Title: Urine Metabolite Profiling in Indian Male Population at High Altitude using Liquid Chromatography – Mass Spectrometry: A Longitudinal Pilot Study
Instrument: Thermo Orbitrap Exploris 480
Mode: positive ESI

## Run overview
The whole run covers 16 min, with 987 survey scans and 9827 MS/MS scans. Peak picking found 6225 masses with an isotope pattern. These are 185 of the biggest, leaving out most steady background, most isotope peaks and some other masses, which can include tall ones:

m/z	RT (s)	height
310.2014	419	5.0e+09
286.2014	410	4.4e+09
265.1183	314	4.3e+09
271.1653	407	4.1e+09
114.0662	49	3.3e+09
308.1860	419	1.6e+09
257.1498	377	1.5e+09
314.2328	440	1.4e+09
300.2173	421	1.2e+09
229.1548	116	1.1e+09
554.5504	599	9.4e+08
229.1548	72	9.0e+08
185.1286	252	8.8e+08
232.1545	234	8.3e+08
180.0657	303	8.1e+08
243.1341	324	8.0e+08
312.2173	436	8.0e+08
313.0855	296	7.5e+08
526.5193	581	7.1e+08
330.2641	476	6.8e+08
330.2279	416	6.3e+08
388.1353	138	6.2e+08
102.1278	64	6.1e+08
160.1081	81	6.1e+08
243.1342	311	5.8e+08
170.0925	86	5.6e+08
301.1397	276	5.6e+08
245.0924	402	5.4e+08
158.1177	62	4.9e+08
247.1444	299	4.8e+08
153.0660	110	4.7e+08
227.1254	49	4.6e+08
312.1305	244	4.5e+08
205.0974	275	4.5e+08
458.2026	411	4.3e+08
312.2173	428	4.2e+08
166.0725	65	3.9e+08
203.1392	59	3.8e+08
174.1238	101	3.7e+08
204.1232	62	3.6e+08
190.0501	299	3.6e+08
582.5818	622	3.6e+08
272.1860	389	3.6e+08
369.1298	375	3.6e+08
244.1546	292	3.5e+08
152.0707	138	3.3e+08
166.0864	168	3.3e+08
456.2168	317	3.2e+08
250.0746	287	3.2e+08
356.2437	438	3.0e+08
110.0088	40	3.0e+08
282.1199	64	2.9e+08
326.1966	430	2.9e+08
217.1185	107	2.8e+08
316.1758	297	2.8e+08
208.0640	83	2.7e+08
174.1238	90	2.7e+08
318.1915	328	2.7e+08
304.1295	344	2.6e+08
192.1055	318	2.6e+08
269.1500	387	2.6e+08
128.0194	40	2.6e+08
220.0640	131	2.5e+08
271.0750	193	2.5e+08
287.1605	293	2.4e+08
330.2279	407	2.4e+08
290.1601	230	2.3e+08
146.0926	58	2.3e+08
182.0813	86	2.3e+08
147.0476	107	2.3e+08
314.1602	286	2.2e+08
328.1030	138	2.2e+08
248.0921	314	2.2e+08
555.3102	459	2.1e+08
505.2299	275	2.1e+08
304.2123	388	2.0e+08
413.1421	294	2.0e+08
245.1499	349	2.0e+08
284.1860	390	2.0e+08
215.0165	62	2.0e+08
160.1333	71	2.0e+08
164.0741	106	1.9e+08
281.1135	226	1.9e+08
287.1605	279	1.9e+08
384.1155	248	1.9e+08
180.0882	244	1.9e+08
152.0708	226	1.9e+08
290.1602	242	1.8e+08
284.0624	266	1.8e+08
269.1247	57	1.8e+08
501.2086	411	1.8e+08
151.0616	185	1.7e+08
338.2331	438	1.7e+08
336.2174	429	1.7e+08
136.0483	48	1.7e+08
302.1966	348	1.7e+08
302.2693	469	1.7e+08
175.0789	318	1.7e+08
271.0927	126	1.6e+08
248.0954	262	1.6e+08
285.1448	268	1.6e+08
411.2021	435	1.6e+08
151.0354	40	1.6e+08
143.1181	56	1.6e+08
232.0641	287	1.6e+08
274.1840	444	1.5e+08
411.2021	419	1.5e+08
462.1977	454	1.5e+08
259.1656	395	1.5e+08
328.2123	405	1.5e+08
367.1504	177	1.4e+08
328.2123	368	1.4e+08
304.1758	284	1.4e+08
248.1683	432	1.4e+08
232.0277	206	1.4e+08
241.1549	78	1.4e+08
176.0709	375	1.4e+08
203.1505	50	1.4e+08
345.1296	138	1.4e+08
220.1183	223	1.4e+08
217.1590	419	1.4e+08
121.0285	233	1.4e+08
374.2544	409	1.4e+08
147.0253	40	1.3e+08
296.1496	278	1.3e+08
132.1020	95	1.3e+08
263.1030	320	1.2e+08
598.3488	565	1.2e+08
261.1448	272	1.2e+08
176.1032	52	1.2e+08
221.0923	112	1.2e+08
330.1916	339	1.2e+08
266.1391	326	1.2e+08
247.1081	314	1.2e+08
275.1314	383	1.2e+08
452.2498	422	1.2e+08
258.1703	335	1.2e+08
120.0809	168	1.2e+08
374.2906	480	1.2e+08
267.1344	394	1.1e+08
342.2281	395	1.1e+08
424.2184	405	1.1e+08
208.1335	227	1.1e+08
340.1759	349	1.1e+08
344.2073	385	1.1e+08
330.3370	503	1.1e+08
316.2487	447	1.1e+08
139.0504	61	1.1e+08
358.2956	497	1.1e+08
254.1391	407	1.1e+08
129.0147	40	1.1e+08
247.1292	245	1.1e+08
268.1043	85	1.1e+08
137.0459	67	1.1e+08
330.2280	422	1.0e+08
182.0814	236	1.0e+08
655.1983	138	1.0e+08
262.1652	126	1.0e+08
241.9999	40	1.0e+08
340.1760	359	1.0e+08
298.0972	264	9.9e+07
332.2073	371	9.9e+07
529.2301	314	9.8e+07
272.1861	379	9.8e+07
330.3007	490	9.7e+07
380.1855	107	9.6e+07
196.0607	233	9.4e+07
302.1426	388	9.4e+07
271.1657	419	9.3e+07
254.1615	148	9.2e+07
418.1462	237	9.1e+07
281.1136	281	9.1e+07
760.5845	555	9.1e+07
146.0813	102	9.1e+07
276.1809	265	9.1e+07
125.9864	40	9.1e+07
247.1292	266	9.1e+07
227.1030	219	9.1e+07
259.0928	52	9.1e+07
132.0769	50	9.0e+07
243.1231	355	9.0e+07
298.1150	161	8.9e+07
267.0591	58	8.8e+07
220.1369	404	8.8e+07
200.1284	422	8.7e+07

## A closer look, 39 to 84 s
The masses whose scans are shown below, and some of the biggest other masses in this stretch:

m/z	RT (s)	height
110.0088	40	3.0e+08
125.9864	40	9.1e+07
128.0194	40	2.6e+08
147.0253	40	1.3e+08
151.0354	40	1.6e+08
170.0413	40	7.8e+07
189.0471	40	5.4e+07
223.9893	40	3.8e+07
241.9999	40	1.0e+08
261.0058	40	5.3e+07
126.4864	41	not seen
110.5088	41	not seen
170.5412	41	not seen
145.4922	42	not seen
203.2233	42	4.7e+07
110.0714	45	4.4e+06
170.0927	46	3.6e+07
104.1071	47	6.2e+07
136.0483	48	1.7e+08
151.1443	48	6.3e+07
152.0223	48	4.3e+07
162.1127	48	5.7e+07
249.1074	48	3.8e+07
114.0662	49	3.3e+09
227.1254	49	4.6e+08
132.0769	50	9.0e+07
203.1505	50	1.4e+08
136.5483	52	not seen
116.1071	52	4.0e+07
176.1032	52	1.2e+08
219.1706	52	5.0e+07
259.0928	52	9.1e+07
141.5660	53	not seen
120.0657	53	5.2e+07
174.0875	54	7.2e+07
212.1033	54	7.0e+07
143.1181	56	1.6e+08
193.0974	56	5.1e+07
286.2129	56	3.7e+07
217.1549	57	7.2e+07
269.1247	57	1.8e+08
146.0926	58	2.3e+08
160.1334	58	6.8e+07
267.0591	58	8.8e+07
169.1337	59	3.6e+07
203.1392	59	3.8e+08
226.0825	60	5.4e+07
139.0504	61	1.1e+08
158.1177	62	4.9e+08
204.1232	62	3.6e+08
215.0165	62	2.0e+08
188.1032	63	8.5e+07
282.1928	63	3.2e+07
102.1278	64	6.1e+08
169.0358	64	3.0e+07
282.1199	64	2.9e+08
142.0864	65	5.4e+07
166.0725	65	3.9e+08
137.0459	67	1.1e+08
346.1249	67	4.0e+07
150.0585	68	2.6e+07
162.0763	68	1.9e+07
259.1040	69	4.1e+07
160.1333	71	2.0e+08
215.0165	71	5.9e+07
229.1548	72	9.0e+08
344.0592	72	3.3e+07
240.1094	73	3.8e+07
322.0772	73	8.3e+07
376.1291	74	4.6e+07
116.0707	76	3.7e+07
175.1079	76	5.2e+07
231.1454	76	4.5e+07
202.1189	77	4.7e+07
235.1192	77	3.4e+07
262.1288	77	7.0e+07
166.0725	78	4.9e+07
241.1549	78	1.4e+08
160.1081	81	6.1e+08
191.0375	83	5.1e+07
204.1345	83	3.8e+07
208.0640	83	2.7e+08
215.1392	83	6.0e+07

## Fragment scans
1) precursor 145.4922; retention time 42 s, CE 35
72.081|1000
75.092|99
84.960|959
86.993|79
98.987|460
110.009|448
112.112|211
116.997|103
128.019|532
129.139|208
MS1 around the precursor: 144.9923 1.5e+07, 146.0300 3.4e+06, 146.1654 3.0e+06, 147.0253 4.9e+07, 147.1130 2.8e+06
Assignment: Not annotated.

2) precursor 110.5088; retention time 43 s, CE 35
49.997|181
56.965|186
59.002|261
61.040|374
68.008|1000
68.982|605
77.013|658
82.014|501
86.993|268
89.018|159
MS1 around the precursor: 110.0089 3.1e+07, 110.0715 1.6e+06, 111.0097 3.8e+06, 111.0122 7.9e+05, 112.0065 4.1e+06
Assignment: Not annotated.

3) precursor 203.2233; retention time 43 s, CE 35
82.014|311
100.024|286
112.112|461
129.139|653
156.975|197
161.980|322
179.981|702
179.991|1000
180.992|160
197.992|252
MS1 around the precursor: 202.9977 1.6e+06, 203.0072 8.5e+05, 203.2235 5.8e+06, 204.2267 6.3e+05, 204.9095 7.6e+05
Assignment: Composition C10H27N4+; not identified further. Much of the strong signal is not assigned to this ion.

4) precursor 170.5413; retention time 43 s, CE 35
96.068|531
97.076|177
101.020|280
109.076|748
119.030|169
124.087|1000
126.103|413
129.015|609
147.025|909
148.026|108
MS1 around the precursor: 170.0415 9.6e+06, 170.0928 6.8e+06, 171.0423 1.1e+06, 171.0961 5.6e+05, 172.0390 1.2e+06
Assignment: Unassigned.

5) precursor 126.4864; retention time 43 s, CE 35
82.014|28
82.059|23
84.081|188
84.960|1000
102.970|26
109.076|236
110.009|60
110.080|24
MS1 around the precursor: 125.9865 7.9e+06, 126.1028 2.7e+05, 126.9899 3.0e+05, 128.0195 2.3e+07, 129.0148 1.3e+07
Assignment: Unknown.

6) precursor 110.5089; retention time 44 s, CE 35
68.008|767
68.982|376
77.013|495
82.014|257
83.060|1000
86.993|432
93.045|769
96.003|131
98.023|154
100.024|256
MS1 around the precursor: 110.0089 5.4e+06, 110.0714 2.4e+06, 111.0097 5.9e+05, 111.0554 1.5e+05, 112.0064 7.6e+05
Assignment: Unassigned.

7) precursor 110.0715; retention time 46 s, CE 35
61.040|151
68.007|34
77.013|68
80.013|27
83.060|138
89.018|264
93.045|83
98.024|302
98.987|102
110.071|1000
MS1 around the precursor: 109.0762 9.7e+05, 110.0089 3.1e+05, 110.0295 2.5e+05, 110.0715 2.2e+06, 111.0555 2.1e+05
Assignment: Composition C5H8N3+; not identified further. May be an in-source fragment.

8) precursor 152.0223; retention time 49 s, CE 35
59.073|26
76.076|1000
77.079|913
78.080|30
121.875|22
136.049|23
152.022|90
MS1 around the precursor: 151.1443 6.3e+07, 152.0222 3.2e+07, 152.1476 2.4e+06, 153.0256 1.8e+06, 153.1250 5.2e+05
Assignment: Composition C4H7KN3O+; not identified further. Another ion of the same compound would help confirm this. Much of the strong signal is not assigned to this ion.

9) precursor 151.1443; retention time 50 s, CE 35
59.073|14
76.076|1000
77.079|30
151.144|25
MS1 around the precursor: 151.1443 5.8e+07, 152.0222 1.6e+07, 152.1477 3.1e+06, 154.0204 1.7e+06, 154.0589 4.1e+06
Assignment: Composition C6H19N2O2+; not identified further. (p = 1.00). Likely class: Organonitrogen compounds.
Assigned peaks: m/z 76.076 C3H10NO+; m/z 151.144 C6H19N2O2+ precursor

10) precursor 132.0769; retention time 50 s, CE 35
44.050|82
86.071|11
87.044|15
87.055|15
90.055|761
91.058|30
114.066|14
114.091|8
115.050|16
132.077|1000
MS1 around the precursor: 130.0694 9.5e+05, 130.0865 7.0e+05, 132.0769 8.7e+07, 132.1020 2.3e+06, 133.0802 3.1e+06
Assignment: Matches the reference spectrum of Creatine. Formula C4H9N3O2, ion [M+H]+, structure CN(CC(=O)O)C(=N)N. Class: Organic acids and derivatives / Carboxylic acids and derivatives.
Assigned peaks: m/z 44.050 C2H6N+; m/z 87.055 C3H7N2O+; m/z 90.055 C3H8NO2+; m/z 114.066 C4H8N3O+; m/z 115.050 C4H7N2O2+; m/z 132.077 C4H10N3O2+ precursor

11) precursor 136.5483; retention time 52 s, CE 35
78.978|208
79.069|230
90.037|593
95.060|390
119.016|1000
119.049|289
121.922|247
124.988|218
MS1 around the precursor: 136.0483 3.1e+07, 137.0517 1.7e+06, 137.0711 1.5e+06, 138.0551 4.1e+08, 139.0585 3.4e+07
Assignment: Unassigned.

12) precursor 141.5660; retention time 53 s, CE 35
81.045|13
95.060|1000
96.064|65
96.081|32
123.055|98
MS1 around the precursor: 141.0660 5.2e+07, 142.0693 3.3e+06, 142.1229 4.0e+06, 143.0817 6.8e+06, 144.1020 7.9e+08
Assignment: Unknown.

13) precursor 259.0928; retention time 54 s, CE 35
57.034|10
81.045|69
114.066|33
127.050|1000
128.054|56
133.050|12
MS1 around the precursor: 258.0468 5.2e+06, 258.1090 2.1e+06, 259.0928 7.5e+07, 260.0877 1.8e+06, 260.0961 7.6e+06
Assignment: C10H15N2O6+; most likely C10H14N2O6 as [M+H]+. No structure assigned. (p = 0.97).
Possible structures for C10H14N2O6 [M+H]+ (probability): Imidazoleacetic acid riboside, O=C(O)Cc1cn(C2OC(CO)C(O)C2O)cn1, p=0.45; none of these, p=0.55
Assigned peaks: m/z 81.045 C4H5N2+; m/z 127.050 C5H7N2O2+

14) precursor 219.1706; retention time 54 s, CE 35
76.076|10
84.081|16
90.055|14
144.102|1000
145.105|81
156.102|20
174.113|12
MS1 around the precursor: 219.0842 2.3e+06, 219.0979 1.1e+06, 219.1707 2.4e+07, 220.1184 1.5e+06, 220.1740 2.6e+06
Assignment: Level 4: C10H22N2O3 | [M+H]+.
Assigned peaks: m/z 144.102 C7H14NO2+

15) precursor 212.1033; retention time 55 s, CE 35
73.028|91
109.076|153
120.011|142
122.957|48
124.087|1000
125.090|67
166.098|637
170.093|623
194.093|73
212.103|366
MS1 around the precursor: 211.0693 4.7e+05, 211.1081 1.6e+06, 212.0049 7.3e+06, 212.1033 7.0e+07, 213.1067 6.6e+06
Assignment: C9H13N3O3, [M+H]+: N-Acetyl-3-methylhistidine or an isomer (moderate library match). CC(=O)NC(Cc1cncn1C)C(=O)O. Compound class: Organic acids and derivatives > Carboxylic acids and derivatives.
Assigned peaks: m/z 109.076 C6H9N2+; m/z 124.087 C6H10N3+; m/z 166.098 C8H12N3O+; m/z 170.093 C7H12N3O2+; m/z 194.093 C9H12N3O2+; m/z 212.103 C9H14N3O3+ precursor

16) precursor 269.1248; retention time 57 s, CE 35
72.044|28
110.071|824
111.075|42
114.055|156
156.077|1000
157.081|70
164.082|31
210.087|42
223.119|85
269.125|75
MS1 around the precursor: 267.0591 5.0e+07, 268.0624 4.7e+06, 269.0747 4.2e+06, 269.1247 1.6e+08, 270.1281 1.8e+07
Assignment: C11H16N4O4, seen as [M+H]+. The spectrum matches N-Acetyl-L-carnosine, CC(=O)NCCC(=O)NC(Cc1cnc[nH]1)C(=O)O (MSI level 2). Belongs to Peptidomimetics.
Assigned peaks: m/z 72.044 C3H6NO+; m/z 110.071 C5H8N3+ histidine immonium; m/z 114.055 C5H8NO2+ from *C(=O)CCNC(C)=O; m/z 156.077 C6H10N3O2+ from *NC(Cc1cnc[nH]1)C(=O)O; m/z 164.082 C8H10N3O+; m/z 210.087 C9H12N3O3+ from *CCC(=O)NC(Cc1cnc[nH]1)C(=O)O; m/z 223.119 C10H15N4O2+; m/z 269.125 C11H17N4O4+ precursor

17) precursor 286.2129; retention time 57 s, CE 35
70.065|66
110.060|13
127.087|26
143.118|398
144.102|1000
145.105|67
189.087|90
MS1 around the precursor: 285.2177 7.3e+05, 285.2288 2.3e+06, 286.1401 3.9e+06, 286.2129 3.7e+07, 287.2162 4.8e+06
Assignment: Ranked ion formulas (unconfirmed): C14H28N3O3+ 0.87. If right, neutral C14H27N3O3, [M+H]+. Assuming C14H28N3O3+: fragments: 144.102 C7H14NO2+, 143.118 C7H15N2O+, 70.065 C4H8N+.

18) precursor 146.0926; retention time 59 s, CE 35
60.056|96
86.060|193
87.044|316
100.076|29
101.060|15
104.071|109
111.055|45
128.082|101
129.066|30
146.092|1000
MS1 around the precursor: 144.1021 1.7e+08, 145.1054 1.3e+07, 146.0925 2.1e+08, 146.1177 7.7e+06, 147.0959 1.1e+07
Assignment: [M+H]+, C5H11N3O2, NC(N)=NCCCC(=O)O, 4-guanidinobutanoic acid [level 2]. Compound class: Organic acids and derivatives / Carboxylic acids and derivatives.
Assigned peaks: m/z 86.060 C4H8NO+; m/z 87.044 C4H7O2+ from *CCCC(=O)O; m/z 104.071 C4H10NO2+; m/z 111.055 C5H7N2O+; m/z 128.082 C5H10N3O+; m/z 129.066 C5H9N2O2+; m/z 146.092 C5H12N3O2+ precursor

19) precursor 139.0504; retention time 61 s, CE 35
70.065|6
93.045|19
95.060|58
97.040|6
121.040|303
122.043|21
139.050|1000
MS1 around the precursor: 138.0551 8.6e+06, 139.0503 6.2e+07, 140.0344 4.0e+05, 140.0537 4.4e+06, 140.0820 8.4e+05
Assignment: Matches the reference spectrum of Urocanic acid. Formula C6H6N2O2, ion [M+H]+, structure O=C(O)C=Cc1c[nH]cn1. Belongs to Azoles.
Assigned peaks: m/z 93.045 C5H5N2+; m/z 95.060 C5H7N2+; m/z 97.040 C4H5N2O+; m/z 121.040 C6H5N2O+; m/z 139.050 C6H7N2O2+ precursor

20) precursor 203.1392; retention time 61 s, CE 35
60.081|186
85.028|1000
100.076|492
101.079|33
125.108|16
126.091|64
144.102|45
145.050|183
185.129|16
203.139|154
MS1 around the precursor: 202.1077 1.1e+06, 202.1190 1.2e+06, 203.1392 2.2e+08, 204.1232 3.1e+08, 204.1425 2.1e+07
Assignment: Composition C9H19N2O3+; not identified further. (p = 0.98).
Assigned peaks: m/z 60.081 C3H10N+; m/z 85.028 C4H5O2+; m/z 100.076 C5H10NO+; m/z 126.091 C7H12NO+; m/z 144.102 C7H14NO2+; m/z 203.139 C9H19N2O3+ precursor

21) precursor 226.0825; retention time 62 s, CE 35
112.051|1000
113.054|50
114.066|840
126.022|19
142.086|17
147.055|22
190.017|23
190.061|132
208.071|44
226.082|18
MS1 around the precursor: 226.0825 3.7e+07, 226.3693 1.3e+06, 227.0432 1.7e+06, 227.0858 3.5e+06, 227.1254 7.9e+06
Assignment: C9H12N3O4+; most likely C9H11N3O4 as [M+H]+. No structure assigned. (p = 0.80).
Possible structures for C9H11N3O4 [M+H]+ (probability): Ancitabine, N=c1ccn2c(n1)OC1C(O)C(CO)OC12, p=0.27; 3'-deoxy-3',4'-didehydro-cytidine, Nc1ccn(C2OC(CO)=CC2O)c(=O)n1, p=0.14; N=c1ccn2c(n1)OCC1C(O)C(O)OC12, p=0.11; none of these, p=0.48
Assigned peaks: m/z 112.051 C4H6N3O+; m/z 114.066 C4H8N3O+; m/z 190.061 C9H8N3O2+; m/z 208.071 C9H10N3O3+; m/z 226.082 C9H12N3O4+ precursor

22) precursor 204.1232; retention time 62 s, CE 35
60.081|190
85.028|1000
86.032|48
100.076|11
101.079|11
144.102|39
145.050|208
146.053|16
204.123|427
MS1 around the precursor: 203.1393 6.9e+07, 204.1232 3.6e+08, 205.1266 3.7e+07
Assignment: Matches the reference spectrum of Acetylcarnitine. Formula C9H18NO4, ion [M]+, structure CC(=O)OC(CC(=O)O)C[N+](C)(C)C. In shorthand, CAR 2:0. Compound class: Fatty Acyls.
Assigned peaks: m/z 60.081 C3H10N+ protonated trimethylamine; m/z 85.028 C4H5O2+ acylcarnitine marker; m/z 144.102 C7H14NO2+; m/z 145.050 C6H9O4+ from *CC(CC(=O)O)OC(C)=O; m/z 204.123 C9H18NO4+ precursor

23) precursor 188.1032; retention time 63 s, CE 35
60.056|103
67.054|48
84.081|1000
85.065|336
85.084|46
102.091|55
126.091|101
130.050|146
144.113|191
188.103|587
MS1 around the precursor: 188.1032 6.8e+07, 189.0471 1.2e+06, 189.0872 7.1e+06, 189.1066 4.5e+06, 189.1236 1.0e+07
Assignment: C7H14N3O3+; most likely C7H13N3O3 as [M+H]+. No structure assigned. (p = 0.83).
Possible structures for C7H13N3O3 [M+H]+ (probability): 6-(diaminomethylideneamino)-2-oxohexanoic acid, NC(N)=NCCCCC(=O)C(=O)O, p=0.37; 5-guanidino-3-methyl-2-oxopentanoic acid, CC(CCNC(=N)N)C(=O)C(=O)O, p=0.10; none of these, p=0.53
Assigned peaks: m/z 67.054 C5H7+; m/z 84.081 C5H10N+; m/z 85.065 C5H9O+; m/z 102.091 C5H12NO+; m/z 130.050 C5H8NO3+; m/z 144.113 C6H14N3O+; m/z 188.103 C7H14N3O3+ precursor

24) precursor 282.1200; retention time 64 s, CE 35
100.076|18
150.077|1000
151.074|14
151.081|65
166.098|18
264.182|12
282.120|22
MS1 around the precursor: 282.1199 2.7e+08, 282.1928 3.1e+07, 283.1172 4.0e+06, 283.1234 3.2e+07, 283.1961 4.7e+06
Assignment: Composition C11H16N5O4+; not identified further. (p = 0.97).
Assigned peaks: m/z 150.077 C6H8N5+; m/z 282.120 C11H16N5O4+ precursor

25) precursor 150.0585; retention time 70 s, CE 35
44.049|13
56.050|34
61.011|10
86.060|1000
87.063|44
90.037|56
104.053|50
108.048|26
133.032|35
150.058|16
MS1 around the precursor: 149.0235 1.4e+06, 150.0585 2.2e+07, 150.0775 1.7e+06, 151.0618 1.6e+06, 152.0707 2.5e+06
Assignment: Tentatively Methionine, CSCCC(N)C(=O)O (C5H11NO2S, [M+H]+). (p = 0.57).
Possible structures for C5H11NO2S [M+H]+ (probability): Methionine, CSCCC(N)C(=O)O, p=0.57; none of these, p=0.43
Assigned peaks: m/z 86.060 C4H8NO+; m/z 90.037 C3H8NS+; m/z 104.053 C4H10NS+; m/z 150.058 C5H12NO2S+ precursor

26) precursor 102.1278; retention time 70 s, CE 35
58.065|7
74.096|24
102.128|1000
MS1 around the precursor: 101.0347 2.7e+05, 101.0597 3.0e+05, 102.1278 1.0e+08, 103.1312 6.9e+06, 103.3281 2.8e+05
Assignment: C6H16N+; most likely C6H15N as [M+H]+. No structure assigned. (p = 0.91). Likely class: Organonitrogen compounds.
Possible structures for C6H15N [M+H]+ (probability): Triethylamine, CCN(CC)CC, p=0.45; none of these, p=0.55
Assigned peaks: m/z 58.065 C3H8N+; m/z 74.096 C4H12N+; m/z 102.128 C6H16N+ precursor

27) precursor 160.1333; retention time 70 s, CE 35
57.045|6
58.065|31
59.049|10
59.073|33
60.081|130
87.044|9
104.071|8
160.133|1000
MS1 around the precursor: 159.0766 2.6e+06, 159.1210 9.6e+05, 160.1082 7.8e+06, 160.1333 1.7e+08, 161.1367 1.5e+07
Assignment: Composition C8H18NO2+; not identified further. (p = 1.00).
Assigned peaks: m/z 58.065 C3H8N+; m/z 59.049 C3H7O+; m/z 60.081 C3H10N+; m/z 87.044 C4H7O2+; m/z 104.071 C4H10NO2+; m/z 160.133 C8H18NO2+ precursor

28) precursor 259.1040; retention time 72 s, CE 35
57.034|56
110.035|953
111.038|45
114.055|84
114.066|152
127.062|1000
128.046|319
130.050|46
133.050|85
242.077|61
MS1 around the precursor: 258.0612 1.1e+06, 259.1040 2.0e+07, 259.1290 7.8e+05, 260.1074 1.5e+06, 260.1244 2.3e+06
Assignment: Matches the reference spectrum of Acadesine. Formula C9H14N4O5, ion [M+H]+, structure OCC1OC(n2cnc(C(=N)O)c2N)C(O)C1O. Class: Nucleosides, nucleotides, and analogues > Imidazole ribonucleosides and ribonucleotides.
Assigned peaks: m/z 57.034 C3H5O+; m/z 110.035 C4H4N3O+; m/z 127.062 C4H7N4O+ from *n1cnc(C(=N)O)c1N; m/z 128.046 C4H6N3O2+; m/z 133.050 C5H9O4+ from *C1OC(CO)C(O)C1O; m/z 242.077 C9H12N3O5+

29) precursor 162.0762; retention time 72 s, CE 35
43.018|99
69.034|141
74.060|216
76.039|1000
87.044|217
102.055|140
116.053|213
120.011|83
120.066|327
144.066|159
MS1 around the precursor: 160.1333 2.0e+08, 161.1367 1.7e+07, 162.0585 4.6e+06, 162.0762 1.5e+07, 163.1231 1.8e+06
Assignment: C6H12NO4+; most likely C6H11NO4 as [M+H]+. No structure assigned. (p = 0.98). Likely class: Carboxylic acids and derivatives.
Possible structures for C6H11NO4 [M+H]+ (probability): 3-hydroxybutyroyl glycine, CC(O)CC(=O)NCC(=O)O, p=0.17; none of these, p=0.83
Assigned peaks: m/z 43.018 C2H3O+; m/z 69.034 C4H5O+; m/z 74.060 C3H8NO+; m/z 76.039 C2H6NO2+; m/z 87.044 C4H7O2+; m/z 102.055 C4H8NO2+; m/z 120.066 C4H10NO3+; m/z 144.066 C6H10NO3+

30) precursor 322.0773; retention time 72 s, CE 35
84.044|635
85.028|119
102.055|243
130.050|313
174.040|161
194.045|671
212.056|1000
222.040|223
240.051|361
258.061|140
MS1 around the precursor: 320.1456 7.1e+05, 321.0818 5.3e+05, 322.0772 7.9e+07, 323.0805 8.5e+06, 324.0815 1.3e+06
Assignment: C11H16NO10+; most likely C11H15NO10 as [M+H]+. No structure assigned. (p = 1.00). Likely class: Carboxylic acids and derivatives.
Assigned peaks: m/z 84.044 C4H6NO+; m/z 85.028 C4H5O2+; m/z 102.055 C4H8NO2+; m/z 130.050 C5H8NO3+; m/z 174.040 C6H8NO5+; m/z 194.045 C9H8NO4+; m/z 212.056 C9H10NO5+; m/z 222.040 C10H8NO5+; m/z 240.051 C10H10NO6+; m/z 258.061 C10H12NO7+

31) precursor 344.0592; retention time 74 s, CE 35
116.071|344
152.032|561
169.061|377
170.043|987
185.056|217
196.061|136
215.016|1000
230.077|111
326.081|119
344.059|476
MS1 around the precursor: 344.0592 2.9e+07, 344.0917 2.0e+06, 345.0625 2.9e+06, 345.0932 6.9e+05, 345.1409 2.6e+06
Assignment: Elutes with scan 30, and together they fit one molecule, C11H15NO10, as [M+H]+ there and [M+Na]+ here. That would make the ion C11H15NNaO10+.
Assigned peaks: m/z 116.071 C5H10NO2+; m/z 152.032 C5H7NNaO3+; m/z 170.043 C5H9NNaO4+; m/z 196.061 C9H10NO4+; m/z 215.016 C6H8NaO7+; m/z 344.059 C11H15NNaO10+ precursor

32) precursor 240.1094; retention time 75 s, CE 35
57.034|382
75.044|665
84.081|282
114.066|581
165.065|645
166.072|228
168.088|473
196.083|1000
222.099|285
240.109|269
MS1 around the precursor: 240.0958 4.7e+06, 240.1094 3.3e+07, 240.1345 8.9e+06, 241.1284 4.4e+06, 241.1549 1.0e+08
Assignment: C9H14N5O3+; most likely C9H13N5O3 as [M+H]+. No structure assigned. (p = 0.98). Likely class: Pteridines and derivatives.
Possible structures for C9H13N5O3 [M+H]+ (probability): Dihydrobiopterin, CC(O)C(O)C1=Nc2c([nH]c(N)nc2=O)NC1, p=0.21; none of these, p=0.79
Assigned peaks: m/z 57.034 C3H5O+; m/z 75.044 C3H7O2+; m/z 84.081 C5H10N+; m/z 114.066 C4H8N3O+; m/z 165.065 C6H7N5O+•; m/z 166.072 C6H8N5O+; m/z 168.088 C6H10N5O+; m/z 196.083 C7H10N5O2+; m/z 222.099 C9H12N5O2+; m/z 240.109 C9H14N5O3+ precursor

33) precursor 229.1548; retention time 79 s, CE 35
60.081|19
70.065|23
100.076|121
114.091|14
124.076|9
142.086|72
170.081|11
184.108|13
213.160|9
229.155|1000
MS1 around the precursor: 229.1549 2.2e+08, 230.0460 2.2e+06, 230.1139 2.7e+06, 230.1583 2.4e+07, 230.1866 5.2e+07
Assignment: Tentatively Tmap, CC(C(=O)N1CCCC1C(=O)[O-])[N+](C)(C)C (C11H21N2O3, [M]+). (p = 0.66). Likely class: Carboxylic acids and derivatives.
Possible structures for C11H20N2O3 [M]+ (probability): Tmap, CC(C(=O)N1CCCC1C(=O)[O-])[N+](C)(C)C, p=0.66; none of these, p=0.34
Assigned peaks: m/z 60.081 C3H10N+; m/z 70.065 C4H8N+; m/z 100.076 C5H10NO+; m/z 114.091 C6H12NO+; m/z 124.076 C7H10NO+; m/z 142.086 C7H12NO2+; m/z 170.081 C8H12NO3+; m/z 229.155 C11H21N2O3+ precursor

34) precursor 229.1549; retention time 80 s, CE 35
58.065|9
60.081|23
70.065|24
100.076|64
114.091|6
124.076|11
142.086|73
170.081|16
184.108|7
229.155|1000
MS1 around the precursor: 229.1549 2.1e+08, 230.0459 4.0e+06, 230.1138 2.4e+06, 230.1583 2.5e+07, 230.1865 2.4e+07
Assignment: Tentatively Tmap, CC(C(=O)N1CCCC1C(=O)[O-])[N+](C)(C)C (C11H21N2O3, [M]+). (p = 0.69). Likely class: Carboxylic acids and derivatives.
Possible structures for C11H20N2O3 [M]+ (probability): Tmap, CC(C(=O)N1CCCC1C(=O)[O-])[N+](C)(C)C, p=0.69; none of these, p=0.31
Assigned peaks: m/z 58.065 C3H8N+; m/z 60.081 C3H10N+; m/z 70.065 C4H8N+; m/z 100.076 C5H10NO+; m/z 114.091 C6H12NO+; m/z 124.076 C7H10NO+; m/z 142.086 C7H12NO2+; m/z 170.081 C8H12NO3+; m/z 229.155 C11H21N2O3+ precursor

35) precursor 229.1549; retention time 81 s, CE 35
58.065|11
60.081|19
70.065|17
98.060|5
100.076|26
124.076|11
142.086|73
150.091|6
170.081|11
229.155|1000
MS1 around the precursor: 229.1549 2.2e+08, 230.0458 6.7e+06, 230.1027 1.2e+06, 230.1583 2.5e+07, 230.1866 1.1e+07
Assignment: Tentatively Tmap, CC(C(=O)N1CCCC1C(=O)[O-])[N+](C)(C)C (C11H21N2O3, [M]+). (p = 0.69). Likely class: Carboxylic acids and derivatives.
Possible structures for C11H20N2O3 [M]+ (probability): Tmap, CC(C(=O)N1CCCC1C(=O)[O-])[N+](C)(C)C, p=0.69; none of these, p=0.31
Assigned peaks: m/z 58.065 C3H8N+; m/z 60.081 C3H10N+; m/z 70.065 C4H8N+; m/z 98.060 C5H8NO+; m/z 100.076 C5H10NO+; m/z 124.076 C7H10NO+; m/z 142.086 C7H12NO2+; m/z 150.091 C9H12NO+; m/z 170.081 C8H12NO3+; m/z 229.155 C11H21N2O3+ precursor

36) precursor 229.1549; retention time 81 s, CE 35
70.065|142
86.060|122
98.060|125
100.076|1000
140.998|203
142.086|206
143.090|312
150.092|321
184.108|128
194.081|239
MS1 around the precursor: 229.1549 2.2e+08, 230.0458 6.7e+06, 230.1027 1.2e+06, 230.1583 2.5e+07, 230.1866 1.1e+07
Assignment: Tentatively Tmap, CC(C(=O)N1CCCC1C(=O)[O-])[N+](C)(C)C (C11H21N2O3, [M]+). (p = 0.65). Likely class: Carboxylic acids and derivatives. A better scan would help confirm this.
Possible structures for C11H20N2O3 [M]+ (probability): Tmap, CC(C(=O)N1CCCC1C(=O)[O-])[N+](C)(C)C, p=0.65; none of these, p=0.35
Assigned peaks: m/z 70.065 C4H8N+; m/z 86.060 C4H8NO+; m/z 98.060 C5H8NO+; m/z 100.076 C5H10NO+; m/z 142.086 C7H12NO2+; m/z 150.092 C9H12NO+

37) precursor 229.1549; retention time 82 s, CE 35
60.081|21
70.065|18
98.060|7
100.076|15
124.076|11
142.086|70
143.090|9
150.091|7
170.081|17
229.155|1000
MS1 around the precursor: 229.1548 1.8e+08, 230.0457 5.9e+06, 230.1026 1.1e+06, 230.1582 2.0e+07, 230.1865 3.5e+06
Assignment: Tentatively Tmap, CC(C(=O)N1CCCC1C(=O)[O-])[N+](C)(C)C (C11H21N2O3, [M]+). (p = 0.69). Likely class: Carboxylic acids and derivatives.
Possible structures for C11H20N2O3 [M]+ (probability): Tmap, CC(C(=O)N1CCCC1C(=O)[O-])[N+](C)(C)C, p=0.69; none of these, p=0.31
Assigned peaks: m/z 60.081 C3H10N+; m/z 70.065 C4H8N+; m/z 98.060 C5H8NO+; m/z 100.076 C5H10NO+; m/z 124.076 C7H10NO+; m/z 142.086 C7H12NO2+; m/z 150.091 C9H12NO+; m/z 170.081 C8H12NO3+; m/z 229.155 C11H21N2O3+ precursor

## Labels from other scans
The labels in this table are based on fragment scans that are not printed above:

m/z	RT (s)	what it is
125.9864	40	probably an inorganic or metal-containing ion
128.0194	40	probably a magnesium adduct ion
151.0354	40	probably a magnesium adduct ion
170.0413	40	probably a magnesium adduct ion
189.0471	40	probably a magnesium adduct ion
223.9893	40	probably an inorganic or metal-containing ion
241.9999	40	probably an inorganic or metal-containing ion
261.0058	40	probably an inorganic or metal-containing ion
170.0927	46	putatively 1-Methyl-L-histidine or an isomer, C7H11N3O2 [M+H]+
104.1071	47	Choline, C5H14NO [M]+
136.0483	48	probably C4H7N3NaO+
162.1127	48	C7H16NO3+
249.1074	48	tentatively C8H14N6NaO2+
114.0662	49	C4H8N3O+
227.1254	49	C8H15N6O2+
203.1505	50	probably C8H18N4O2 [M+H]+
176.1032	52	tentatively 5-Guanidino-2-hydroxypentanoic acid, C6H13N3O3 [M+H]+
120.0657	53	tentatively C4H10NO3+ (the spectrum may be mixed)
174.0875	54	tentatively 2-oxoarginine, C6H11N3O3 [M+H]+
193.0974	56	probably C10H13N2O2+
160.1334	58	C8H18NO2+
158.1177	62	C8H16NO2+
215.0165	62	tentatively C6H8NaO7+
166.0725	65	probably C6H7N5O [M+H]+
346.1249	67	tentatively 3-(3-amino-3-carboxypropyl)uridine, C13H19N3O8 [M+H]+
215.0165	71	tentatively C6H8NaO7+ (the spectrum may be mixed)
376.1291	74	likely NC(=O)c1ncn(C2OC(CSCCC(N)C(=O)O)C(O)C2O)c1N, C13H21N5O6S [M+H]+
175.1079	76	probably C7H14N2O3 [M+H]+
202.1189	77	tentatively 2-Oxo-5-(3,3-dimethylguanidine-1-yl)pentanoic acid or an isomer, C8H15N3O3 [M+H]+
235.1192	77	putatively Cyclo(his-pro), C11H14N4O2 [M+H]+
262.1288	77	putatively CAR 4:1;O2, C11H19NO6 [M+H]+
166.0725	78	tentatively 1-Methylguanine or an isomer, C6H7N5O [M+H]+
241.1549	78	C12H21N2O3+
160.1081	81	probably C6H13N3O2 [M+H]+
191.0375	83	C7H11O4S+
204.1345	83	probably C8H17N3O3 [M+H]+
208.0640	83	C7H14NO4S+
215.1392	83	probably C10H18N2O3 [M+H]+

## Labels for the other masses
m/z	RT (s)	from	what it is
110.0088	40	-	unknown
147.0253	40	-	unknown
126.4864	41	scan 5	unknown
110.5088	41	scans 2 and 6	unknown
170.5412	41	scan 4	unknown
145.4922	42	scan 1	unknown
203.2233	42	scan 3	probably C10H27N4+ (the spectrum may be mixed)
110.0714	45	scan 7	probably C5H8N3+
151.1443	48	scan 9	C6H19N2O2+
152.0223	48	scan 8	probably C4H7KN3O+ (the spectrum may be mixed)
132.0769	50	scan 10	putatively Creatine, C4H9N3O2 [M+H]+
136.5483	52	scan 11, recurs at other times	unknown (perhaps background, or a peak's tail)
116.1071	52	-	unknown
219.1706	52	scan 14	probably C10H22N2O3 [M+H]+
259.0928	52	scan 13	probably C10H14N2O6 [M+H]+
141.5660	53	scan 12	unknown
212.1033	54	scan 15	tentatively N-Acetyl-3-methylhistidine or an isomer, C9H13N3O3 [M+H]+
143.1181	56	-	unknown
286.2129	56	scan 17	unknown
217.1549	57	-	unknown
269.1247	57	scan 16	putatively N-Acetyl-L-carnosine, C11H16N4O4 [M+H]+
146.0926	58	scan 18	putatively 4-guanidinobutanoic acid, C5H11N3O2 [M+H]+
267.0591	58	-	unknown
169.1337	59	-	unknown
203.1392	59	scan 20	C9H19N2O3+
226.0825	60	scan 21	probably C9H11N3O4 [M+H]+
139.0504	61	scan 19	putatively Urocanic acid, C6H6N2O2 [M+H]+
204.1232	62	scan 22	putatively Acetylcarnitine, C9H18NO4 [M]+
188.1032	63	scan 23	probably C7H13N3O3 [M+H]+
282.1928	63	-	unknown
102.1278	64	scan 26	probably C6H15N [M+H]+
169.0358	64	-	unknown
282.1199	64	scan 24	C11H16N5O4+
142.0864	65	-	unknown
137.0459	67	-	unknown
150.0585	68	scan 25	tentatively Methionine, C5H11NO2S [M+H]+
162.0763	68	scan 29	probably C6H11NO4 [M+H]+
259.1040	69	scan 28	putatively Acadesine, C9H14N4O5 [M+H]+
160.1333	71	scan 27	C8H18NO2+
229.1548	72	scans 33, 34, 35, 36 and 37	tentatively Tmap, C11H21N2O3 [M]+
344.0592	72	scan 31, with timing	probably [M+Na]+ of the molecule that gives 322.0772 (C11H15NO10)
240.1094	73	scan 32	probably C9H13N5O3 [M+H]+
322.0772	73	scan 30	probably C11H15NO10 [M+H]+
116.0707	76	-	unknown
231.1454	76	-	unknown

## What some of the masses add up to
- At 73 s, 2 masses probably come from one molecule, C11H15NO10: 322.0772 [M+H]+ and 344.0592 [M+Na]+.